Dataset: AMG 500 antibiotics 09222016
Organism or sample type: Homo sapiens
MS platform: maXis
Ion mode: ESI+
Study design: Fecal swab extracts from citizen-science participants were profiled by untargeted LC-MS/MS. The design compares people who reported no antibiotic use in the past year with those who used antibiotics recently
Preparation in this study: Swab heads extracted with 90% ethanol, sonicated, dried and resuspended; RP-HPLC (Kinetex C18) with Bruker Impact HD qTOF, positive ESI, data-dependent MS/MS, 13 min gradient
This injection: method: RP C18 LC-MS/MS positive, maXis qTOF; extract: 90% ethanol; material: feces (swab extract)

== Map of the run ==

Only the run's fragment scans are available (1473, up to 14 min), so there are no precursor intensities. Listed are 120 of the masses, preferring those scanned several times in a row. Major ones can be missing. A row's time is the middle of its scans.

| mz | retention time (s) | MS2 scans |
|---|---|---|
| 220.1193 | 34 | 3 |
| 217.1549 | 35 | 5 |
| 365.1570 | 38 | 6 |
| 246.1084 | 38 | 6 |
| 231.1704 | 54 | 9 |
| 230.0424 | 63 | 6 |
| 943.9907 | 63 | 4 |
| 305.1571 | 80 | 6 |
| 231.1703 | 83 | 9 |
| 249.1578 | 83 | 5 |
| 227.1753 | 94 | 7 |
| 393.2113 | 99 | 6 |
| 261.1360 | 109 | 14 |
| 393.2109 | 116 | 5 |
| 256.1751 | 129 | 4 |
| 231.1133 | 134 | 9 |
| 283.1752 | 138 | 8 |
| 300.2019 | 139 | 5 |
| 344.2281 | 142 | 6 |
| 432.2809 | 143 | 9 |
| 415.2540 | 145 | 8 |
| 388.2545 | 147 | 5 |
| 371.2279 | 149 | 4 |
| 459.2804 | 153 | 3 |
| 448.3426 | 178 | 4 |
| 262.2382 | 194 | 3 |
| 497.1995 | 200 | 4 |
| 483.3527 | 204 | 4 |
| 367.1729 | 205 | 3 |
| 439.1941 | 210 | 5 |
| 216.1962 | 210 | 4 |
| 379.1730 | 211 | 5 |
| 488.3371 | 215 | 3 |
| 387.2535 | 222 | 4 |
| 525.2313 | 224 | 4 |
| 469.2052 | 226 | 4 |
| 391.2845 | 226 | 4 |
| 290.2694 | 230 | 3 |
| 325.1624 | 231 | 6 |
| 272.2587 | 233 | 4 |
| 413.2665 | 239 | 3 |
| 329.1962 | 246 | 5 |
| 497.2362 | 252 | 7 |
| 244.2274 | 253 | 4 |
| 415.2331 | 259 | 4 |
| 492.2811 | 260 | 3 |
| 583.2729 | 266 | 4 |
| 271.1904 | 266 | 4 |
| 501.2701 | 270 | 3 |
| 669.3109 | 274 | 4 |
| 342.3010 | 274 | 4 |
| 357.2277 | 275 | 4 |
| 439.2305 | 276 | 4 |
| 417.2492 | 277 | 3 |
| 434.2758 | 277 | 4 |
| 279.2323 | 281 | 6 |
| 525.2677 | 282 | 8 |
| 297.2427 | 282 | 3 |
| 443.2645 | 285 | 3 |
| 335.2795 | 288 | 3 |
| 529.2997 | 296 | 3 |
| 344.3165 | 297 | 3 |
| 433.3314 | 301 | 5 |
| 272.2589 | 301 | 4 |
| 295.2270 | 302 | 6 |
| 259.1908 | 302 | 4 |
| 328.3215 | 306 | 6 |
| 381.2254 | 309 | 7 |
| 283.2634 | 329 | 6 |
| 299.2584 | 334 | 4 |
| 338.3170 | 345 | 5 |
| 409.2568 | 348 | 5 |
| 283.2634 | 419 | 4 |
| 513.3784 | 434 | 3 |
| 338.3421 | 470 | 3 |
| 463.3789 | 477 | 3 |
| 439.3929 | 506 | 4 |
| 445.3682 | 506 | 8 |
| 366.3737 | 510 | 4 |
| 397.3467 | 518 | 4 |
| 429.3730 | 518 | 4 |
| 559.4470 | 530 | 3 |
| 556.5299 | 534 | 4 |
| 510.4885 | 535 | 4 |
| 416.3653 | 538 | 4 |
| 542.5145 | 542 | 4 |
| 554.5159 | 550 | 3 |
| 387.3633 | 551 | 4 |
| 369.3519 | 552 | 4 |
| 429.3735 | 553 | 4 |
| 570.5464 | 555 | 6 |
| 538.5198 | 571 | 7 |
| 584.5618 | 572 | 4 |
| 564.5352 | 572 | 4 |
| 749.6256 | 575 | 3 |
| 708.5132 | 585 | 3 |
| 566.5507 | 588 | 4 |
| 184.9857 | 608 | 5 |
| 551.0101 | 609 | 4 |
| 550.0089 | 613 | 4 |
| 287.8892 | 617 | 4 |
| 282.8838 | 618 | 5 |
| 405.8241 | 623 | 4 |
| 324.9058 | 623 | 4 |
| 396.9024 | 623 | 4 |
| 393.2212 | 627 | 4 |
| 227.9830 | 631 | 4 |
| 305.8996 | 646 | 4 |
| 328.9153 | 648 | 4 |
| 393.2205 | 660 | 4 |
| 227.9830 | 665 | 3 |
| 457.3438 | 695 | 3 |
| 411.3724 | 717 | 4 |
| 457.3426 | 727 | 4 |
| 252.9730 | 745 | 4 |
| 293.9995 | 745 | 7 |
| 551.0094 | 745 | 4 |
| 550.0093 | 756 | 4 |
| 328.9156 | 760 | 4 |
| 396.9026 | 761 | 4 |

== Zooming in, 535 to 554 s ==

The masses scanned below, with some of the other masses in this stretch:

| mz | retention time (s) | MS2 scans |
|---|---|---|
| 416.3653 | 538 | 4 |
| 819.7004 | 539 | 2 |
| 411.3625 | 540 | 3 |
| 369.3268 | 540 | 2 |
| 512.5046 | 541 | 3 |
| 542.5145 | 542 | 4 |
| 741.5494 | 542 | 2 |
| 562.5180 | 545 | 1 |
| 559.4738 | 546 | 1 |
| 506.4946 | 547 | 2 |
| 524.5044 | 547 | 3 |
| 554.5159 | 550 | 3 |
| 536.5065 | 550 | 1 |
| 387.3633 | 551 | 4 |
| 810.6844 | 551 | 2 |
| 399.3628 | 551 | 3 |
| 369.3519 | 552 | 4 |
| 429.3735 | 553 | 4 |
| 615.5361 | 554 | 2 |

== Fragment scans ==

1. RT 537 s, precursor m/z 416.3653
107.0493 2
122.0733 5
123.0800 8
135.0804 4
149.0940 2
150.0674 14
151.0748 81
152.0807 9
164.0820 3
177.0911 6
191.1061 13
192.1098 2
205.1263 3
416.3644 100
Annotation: Ranked ion formulas (unconfirmed): C24H51NO2P+, score 0.12. Small ions: 123.0800 C8H11O+.

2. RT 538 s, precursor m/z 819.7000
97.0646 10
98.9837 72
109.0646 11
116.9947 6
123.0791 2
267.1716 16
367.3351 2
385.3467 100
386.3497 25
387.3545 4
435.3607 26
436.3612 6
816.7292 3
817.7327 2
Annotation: Tentative composition C56H92NaO2+. This ion alone may not settle the call.
Fragment ions: 97.0646 C6H9O+; 109.0646 C7H9O+; 267.1716 C17H24NaO+; 385.3467 C27H45O+; 435.3607 C31H47O+

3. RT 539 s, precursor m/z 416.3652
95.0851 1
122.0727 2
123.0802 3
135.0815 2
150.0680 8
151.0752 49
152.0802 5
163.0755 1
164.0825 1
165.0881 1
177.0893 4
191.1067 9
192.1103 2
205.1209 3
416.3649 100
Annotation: Small ions: 151.0752 C9H11O2+, 123.0802 C8H11O+.

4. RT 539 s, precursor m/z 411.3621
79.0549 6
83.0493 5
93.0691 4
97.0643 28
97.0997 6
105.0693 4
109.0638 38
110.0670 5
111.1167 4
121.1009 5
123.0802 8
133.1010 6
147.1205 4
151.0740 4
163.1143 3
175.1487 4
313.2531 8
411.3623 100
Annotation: Ion C29H47O+, likely [M+H]+ of C29H46O; structure open.
Fragment ions: 79.0549 C6H7+; 83.0493 C5H7O+; 93.0691 C7H9+; 97.0643 C6H9O+; 105.0693 C8H9+; 109.0638 C7H9O+; 111.1167 C8H15+; 121.1009 C9H13+; 123.0802 C8H11O+; 133.1010 C10H13+; 175.1487 C13H19+; 411.3623 C29H47O+ precursor
Candidates for C29H46O [M+H]+, with the chance of each: 21% Stigmasta-4,22-dien-3-one, CCC(C=CC(C)C1CCC2C3CCC4=CC(=O)CCC4(C)C3CCC12C)C(C)C; 3% C=C(CCC(C)C1CCC2C3CCC4=CC(=O)CCC4(C)C3CCC12C)C(C)CC; 76% none of these

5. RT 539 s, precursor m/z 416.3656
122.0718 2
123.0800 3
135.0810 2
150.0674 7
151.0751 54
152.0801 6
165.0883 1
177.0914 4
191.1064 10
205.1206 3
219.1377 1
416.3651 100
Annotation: Ranked ion formulas (unconfirmed): C24H51NO2P+, score 0.20. Small ions: 151.0751 C9H11O2+, 123.0800 C8H11O+.

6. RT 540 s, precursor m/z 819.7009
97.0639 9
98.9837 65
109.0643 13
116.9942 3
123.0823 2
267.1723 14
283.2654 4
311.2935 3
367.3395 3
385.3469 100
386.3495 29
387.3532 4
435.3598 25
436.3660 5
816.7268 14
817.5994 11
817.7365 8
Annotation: Tentative composition C56H92NaO2+. This ion alone may not settle the call.
Fragment ions: 97.0639 C6H9O+; 109.0643 C7H9O+; 267.1723 C17H24NaO+; 385.3469 C27H45O+

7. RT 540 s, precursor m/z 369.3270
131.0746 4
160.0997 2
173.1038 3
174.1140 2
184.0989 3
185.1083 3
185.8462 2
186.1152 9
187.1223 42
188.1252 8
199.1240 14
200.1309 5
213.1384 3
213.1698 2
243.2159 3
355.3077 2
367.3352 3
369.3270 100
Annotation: Tentative composition C25H41N2+. A better scan would help confirm this.
Fragment ions: 186.1152 C12H14N2+•; 187.1223 C12H15N2+; 200.1309 C13H16N2+•; 213.1384 C14H17N2+; 369.3270 C25H41N2+ precursor

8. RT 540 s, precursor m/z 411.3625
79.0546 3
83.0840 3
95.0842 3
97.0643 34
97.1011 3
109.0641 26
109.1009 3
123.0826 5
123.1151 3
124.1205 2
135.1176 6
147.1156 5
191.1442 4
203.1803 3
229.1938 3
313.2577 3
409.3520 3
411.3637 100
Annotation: Ion C29H47O+, likely [M+H]+ of C29H46O; structure open.
Fragment ions: 79.0546 C6H7+; 97.0643 C6H9O+; 97.1011 C7H13+; 109.0641 C7H9O+; 109.1009 C8H13+; 147.1156 C11H15+; 229.1938 C17H25+; 411.3637 C29H47O+ precursor
Candidates for C29H46O [M+H]+, with the chance of each: 7% CCC(=CCC(C)C)C(C)C1CCC2C3CCC4=CC(=O)CCC4(C)C3CCC12C; 6% Stigmasta-4,22-dien-3-one, CCC(C=CC(C)C1CCC2C3CCC4=CC(=O)CCC4(C)C3CCC12C)C(C)C; 5% C=C(CCC(C)C1CCC2C3CCC4=CC(=O)CCC4(C)C3CCC12C)C(C)(C)C; 4% C=C(C)C(C)(C)CCC(C)C1CCC2C3CCC4=CC(=O)CCC4(C)C3CCC12C; 3% C=C(CCC(C)C1CCC2C3CCC4=CC(=O)CCC4(C)C3CCC12C)C(C)CC; 75% none of these

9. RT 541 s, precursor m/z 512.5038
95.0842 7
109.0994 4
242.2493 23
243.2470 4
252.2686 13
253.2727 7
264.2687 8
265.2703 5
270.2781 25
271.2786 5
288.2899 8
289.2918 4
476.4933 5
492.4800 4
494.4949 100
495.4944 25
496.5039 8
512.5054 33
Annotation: Tentative composition C32H66NO3+. The call may need more than this one scan.

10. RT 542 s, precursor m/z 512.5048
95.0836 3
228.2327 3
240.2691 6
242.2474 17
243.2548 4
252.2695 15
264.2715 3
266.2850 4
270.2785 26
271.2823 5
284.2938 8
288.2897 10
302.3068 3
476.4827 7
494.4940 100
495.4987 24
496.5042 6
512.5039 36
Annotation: Ion formula C32H66NO3+; adduct and structure open.

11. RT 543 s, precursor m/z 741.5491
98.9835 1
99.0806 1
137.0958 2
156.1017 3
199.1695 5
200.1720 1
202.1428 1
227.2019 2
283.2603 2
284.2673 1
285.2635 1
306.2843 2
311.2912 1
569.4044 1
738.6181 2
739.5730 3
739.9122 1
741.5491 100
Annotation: Small ions: 156.1017 C8H14NO2+, 137.0958 C9H13O+, 99.0806 C6H11O+.

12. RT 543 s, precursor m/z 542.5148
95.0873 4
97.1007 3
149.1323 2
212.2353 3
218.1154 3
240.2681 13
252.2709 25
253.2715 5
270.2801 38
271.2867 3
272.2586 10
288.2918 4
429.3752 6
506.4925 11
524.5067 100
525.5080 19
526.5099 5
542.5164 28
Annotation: Tentative composition C33H68NO4+. This ion alone may not settle the call.

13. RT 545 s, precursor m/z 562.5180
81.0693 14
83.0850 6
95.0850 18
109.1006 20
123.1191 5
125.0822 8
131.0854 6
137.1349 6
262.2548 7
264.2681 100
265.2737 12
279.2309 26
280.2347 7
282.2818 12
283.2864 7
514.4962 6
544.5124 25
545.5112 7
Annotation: Likely the lipid Cer 36:3;O2 (C36H67NO3, [M+H]+).
Fragment ions: 81.0693 C6H9+; 83.0850 C6H11+; 95.0850 C7H11+; 109.1006 C8H13+; 131.0854 C10H11+; 264.2681 C18H34N+; 279.2309 C18H31O2+; 514.4962 C35H64NO+ loss of CH4O2

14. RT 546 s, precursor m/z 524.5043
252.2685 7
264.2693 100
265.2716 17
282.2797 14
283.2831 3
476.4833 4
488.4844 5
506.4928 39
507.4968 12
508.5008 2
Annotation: ceramide; Cer 18:1;O2/15:0; C33H65NO3; [M+H]+.
Fragment ions: 252.2685 C17H34N+; 506.4928 C33H64NO2+ loss of H2O

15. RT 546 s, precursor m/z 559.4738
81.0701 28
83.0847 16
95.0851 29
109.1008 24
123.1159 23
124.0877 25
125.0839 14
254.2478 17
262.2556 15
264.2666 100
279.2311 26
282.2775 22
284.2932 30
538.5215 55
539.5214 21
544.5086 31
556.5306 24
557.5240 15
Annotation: Small ions: 109.1008 C8H13+, 95.0851 C7H11+, 81.0701 C6H9+.

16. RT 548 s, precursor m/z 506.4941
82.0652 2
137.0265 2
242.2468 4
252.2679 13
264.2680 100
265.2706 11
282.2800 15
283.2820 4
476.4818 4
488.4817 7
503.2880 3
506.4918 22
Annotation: Comes out with scan 14, and together they fit one molecule, C33H65NO3, as [M+H]+ there and [M+H-H2O]+ here. That would make the ion C33H64NO2+.
Fragment ions: 252.2679 C17H34N+; 264.2680 C18H34N+; 476.4818 C32H62NO+ loss of CH2O; 488.4817 C33H62NO+ loss of H2O; 506.4918 C33H64NO2+ precursor

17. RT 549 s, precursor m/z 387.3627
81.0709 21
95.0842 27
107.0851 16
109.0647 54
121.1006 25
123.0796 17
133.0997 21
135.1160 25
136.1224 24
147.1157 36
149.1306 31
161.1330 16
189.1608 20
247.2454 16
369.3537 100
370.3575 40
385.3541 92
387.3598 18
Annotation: Ion formula C27H47O+; adduct and structure open. A better scan would help confirm this.

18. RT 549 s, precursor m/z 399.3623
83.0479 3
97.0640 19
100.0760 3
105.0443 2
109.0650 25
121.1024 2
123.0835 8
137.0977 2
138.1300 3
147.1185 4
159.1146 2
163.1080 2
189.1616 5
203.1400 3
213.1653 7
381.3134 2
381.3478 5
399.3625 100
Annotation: Ion C28H47O+, likely [M+H]+ of C28H46O; structure open. Likely class: Steroids and steroid derivatives.
Fragment ions: 97.0640 C6H9O+; 109.0650 C7H9O+; 399.3625 C28H47O+ precursor
Candidates for C28H46O [M+H]+, with the chance of each: 21% CCC(C)CCCC(C)C1CCC2C3CCC4=CC(=O)CCC4(C)C3CCC12C; 14% campest-4-en-3-one, CC(C)C(C)CCC(C)C1CCC2C3CCC4=CC(=O)CCC4(C)C3CCC12C; 5% Brassicasterol, CC(C)C(C)C=CC(C)C1CCC2C3CC=C4CC(O)CCC4(C)C3CCC12C; 4% CC(C)CCCC(C)C1CCC2C3C(C)CC4=CC(=O)CCC4(C)C3CCC12C; 4% CCC(CCCC(C)C)C1CCC2C3CCC4=CC(=O)CCC4(C)C3CCC12C; 52% none of these

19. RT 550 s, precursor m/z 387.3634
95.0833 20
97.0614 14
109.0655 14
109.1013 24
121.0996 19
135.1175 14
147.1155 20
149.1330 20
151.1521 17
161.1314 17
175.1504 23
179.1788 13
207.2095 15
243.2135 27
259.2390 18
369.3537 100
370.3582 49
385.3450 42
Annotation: Tentative composition C27H47O+. A better scan would help confirm this.

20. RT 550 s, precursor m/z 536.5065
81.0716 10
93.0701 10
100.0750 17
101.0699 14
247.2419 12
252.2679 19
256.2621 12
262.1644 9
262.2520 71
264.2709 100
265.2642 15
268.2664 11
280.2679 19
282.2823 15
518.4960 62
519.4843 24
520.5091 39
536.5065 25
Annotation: Small ions: 100.0750 C5H10NO+, 93.0701 C7H9+.

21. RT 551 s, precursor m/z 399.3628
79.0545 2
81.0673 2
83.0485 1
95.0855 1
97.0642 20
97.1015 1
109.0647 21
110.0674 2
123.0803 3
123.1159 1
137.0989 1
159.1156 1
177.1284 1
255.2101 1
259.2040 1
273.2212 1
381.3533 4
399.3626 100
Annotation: Tentatively campest-4-en-3-one, CC(C)C(C)CCC(C)C1CCC2C3CCC4=CC(=O)CCC4(C)C3CCC12C (C28H46O, [M+H]+).
Fragment ions: 79.0545 C6H7+; 83.0485 C5H7O+; 95.0855 C7H11+; 97.0642 C6H9O+; 97.1015 C7H13+; 109.0647 C7H9O+; 123.0803 C8H11O+; 123.1159 C9H15+; 159.1156 C12H15+; 255.2101 C19H27+; 273.2212 C19H29O+; 399.3626 C28H47O+ precursor
Candidates for C28H46O [M+H]+, with the chance of each: 68% campest-4-en-3-one, CC(C)C(C)CCC(C)C1CCC2C3CCC4=CC(=O)CCC4(C)C3CCC12C; 3% CCC(C)CCCC(C)C1CCC2C3CCC4=CC(=O)CCC4(C)C3CCC12C; 29% none of these

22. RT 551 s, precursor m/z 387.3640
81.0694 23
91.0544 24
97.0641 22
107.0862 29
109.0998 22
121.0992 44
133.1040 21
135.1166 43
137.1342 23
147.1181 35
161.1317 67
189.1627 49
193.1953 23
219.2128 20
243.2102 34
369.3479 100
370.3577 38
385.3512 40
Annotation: Small ions: 161.1317 C12H17+, 135.1166 C10H15+, 97.0641 C6H9O+, 91.0544 C7H7+, 81.0694 C6H9+. Commonly read as 91.0544 (benzyl or tropylium), though other structures fit.

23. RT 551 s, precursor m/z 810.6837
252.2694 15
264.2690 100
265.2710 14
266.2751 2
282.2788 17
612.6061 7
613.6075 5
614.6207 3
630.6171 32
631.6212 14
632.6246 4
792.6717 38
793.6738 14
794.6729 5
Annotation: The fragments point to hexosylceramide: HexCer 18:1;O2/24:1, C48H91NO8, [M+H]+. Double-bond positions are not determined.
Fragment ions: 282.2788 C18H36NO+; 612.6061 C42H78NO+; 630.6171 C42H80NO2+; 792.6717 C48H90NO7+ loss of H2O

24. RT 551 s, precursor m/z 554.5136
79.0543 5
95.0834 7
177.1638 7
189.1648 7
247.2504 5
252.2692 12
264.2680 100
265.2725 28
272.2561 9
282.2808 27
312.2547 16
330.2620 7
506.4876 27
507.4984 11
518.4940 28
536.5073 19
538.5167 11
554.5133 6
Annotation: Ion formula C34H68NO4+; adduct and structure open. A better scan would help confirm this.

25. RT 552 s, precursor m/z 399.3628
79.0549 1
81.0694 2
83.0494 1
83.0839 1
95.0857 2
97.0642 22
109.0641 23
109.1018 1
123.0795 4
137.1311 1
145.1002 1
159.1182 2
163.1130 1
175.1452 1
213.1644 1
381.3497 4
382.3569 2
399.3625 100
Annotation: Tentatively campest-4-en-3-one, CC(C)C(C)CCC(C)C1CCC2C3CCC4=CC(=O)CCC4(C)C3CCC12C (C28H46O, [M+H]+).
Fragment ions: 79.0549 C6H7+; 81.0694 C6H9+; 83.0494 C5H7O+; 95.0857 C7H11+; 97.0642 C6H9O+; 109.0641 C7H9O+; 109.1018 C8H13+; 123.0795 C8H11O+; 145.1002 C11H13+; 381.3497 C28H45+ loss of H2O; 399.3625 C28H47O+ precursor
Candidates for C28H46O [M+H]+, with the chance of each: 69% campest-4-en-3-one, CC(C)C(C)CCC(C)C1CCC2C3CCC4=CC(=O)CCC4(C)C3CCC12C; 3% CCC(C)CCCC(C)C1CCC2C3CCC4=CC(=O)CCC4(C)C3CCC12C; 28% none of these

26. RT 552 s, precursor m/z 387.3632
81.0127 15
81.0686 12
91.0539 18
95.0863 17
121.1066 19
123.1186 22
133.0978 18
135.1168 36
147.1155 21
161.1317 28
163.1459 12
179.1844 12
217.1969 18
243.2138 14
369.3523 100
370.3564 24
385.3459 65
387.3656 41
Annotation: Tentative composition C27H47O+.

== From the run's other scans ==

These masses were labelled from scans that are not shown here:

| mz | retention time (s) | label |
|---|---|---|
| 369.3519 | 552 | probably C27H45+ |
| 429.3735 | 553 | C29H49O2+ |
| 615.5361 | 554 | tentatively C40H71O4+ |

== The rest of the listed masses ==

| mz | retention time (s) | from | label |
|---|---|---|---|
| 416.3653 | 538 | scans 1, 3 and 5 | no label |
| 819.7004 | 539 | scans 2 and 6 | tentatively C56H92NaO2+ |
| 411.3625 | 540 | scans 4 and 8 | probably C29H46O [M+H]+ |
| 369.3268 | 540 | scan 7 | tentatively C25H41N2+ |
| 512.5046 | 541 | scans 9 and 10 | tentatively C32H66NO3+ |
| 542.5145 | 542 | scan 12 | tentatively C33H68NO4+ |
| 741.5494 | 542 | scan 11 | no label |
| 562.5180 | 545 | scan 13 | likely Cer 36:3;O2, C36H67NO3 [M+H]+ |
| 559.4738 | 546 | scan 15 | no label |
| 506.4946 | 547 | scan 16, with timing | probably [M+H-H2O]+ of the molecule that gives 524.5044 (Cer 18:1;O2/15:0) |
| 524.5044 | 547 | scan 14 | Cer 18:1;O2/15:0, C33H65NO3 [M+H]+ |
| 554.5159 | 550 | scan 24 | probably C34H68NO4+ |
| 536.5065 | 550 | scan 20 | no label |
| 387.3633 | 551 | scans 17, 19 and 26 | probably C27H47O+ |
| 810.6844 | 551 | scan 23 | HexCer 18:1;O2/24:1, C48H91NO8 [M+H]+ |
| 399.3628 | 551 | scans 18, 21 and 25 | tentatively campest-4-en-3-one, C28H46O [M+H]+ |

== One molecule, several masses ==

- At 547 s, 2 masses probably come from one molecule, Cer 18:1;O2/15:0 (C33H65NO3): 524.5044 [M+H]+ and 506.4946 [M+H-H2O]+.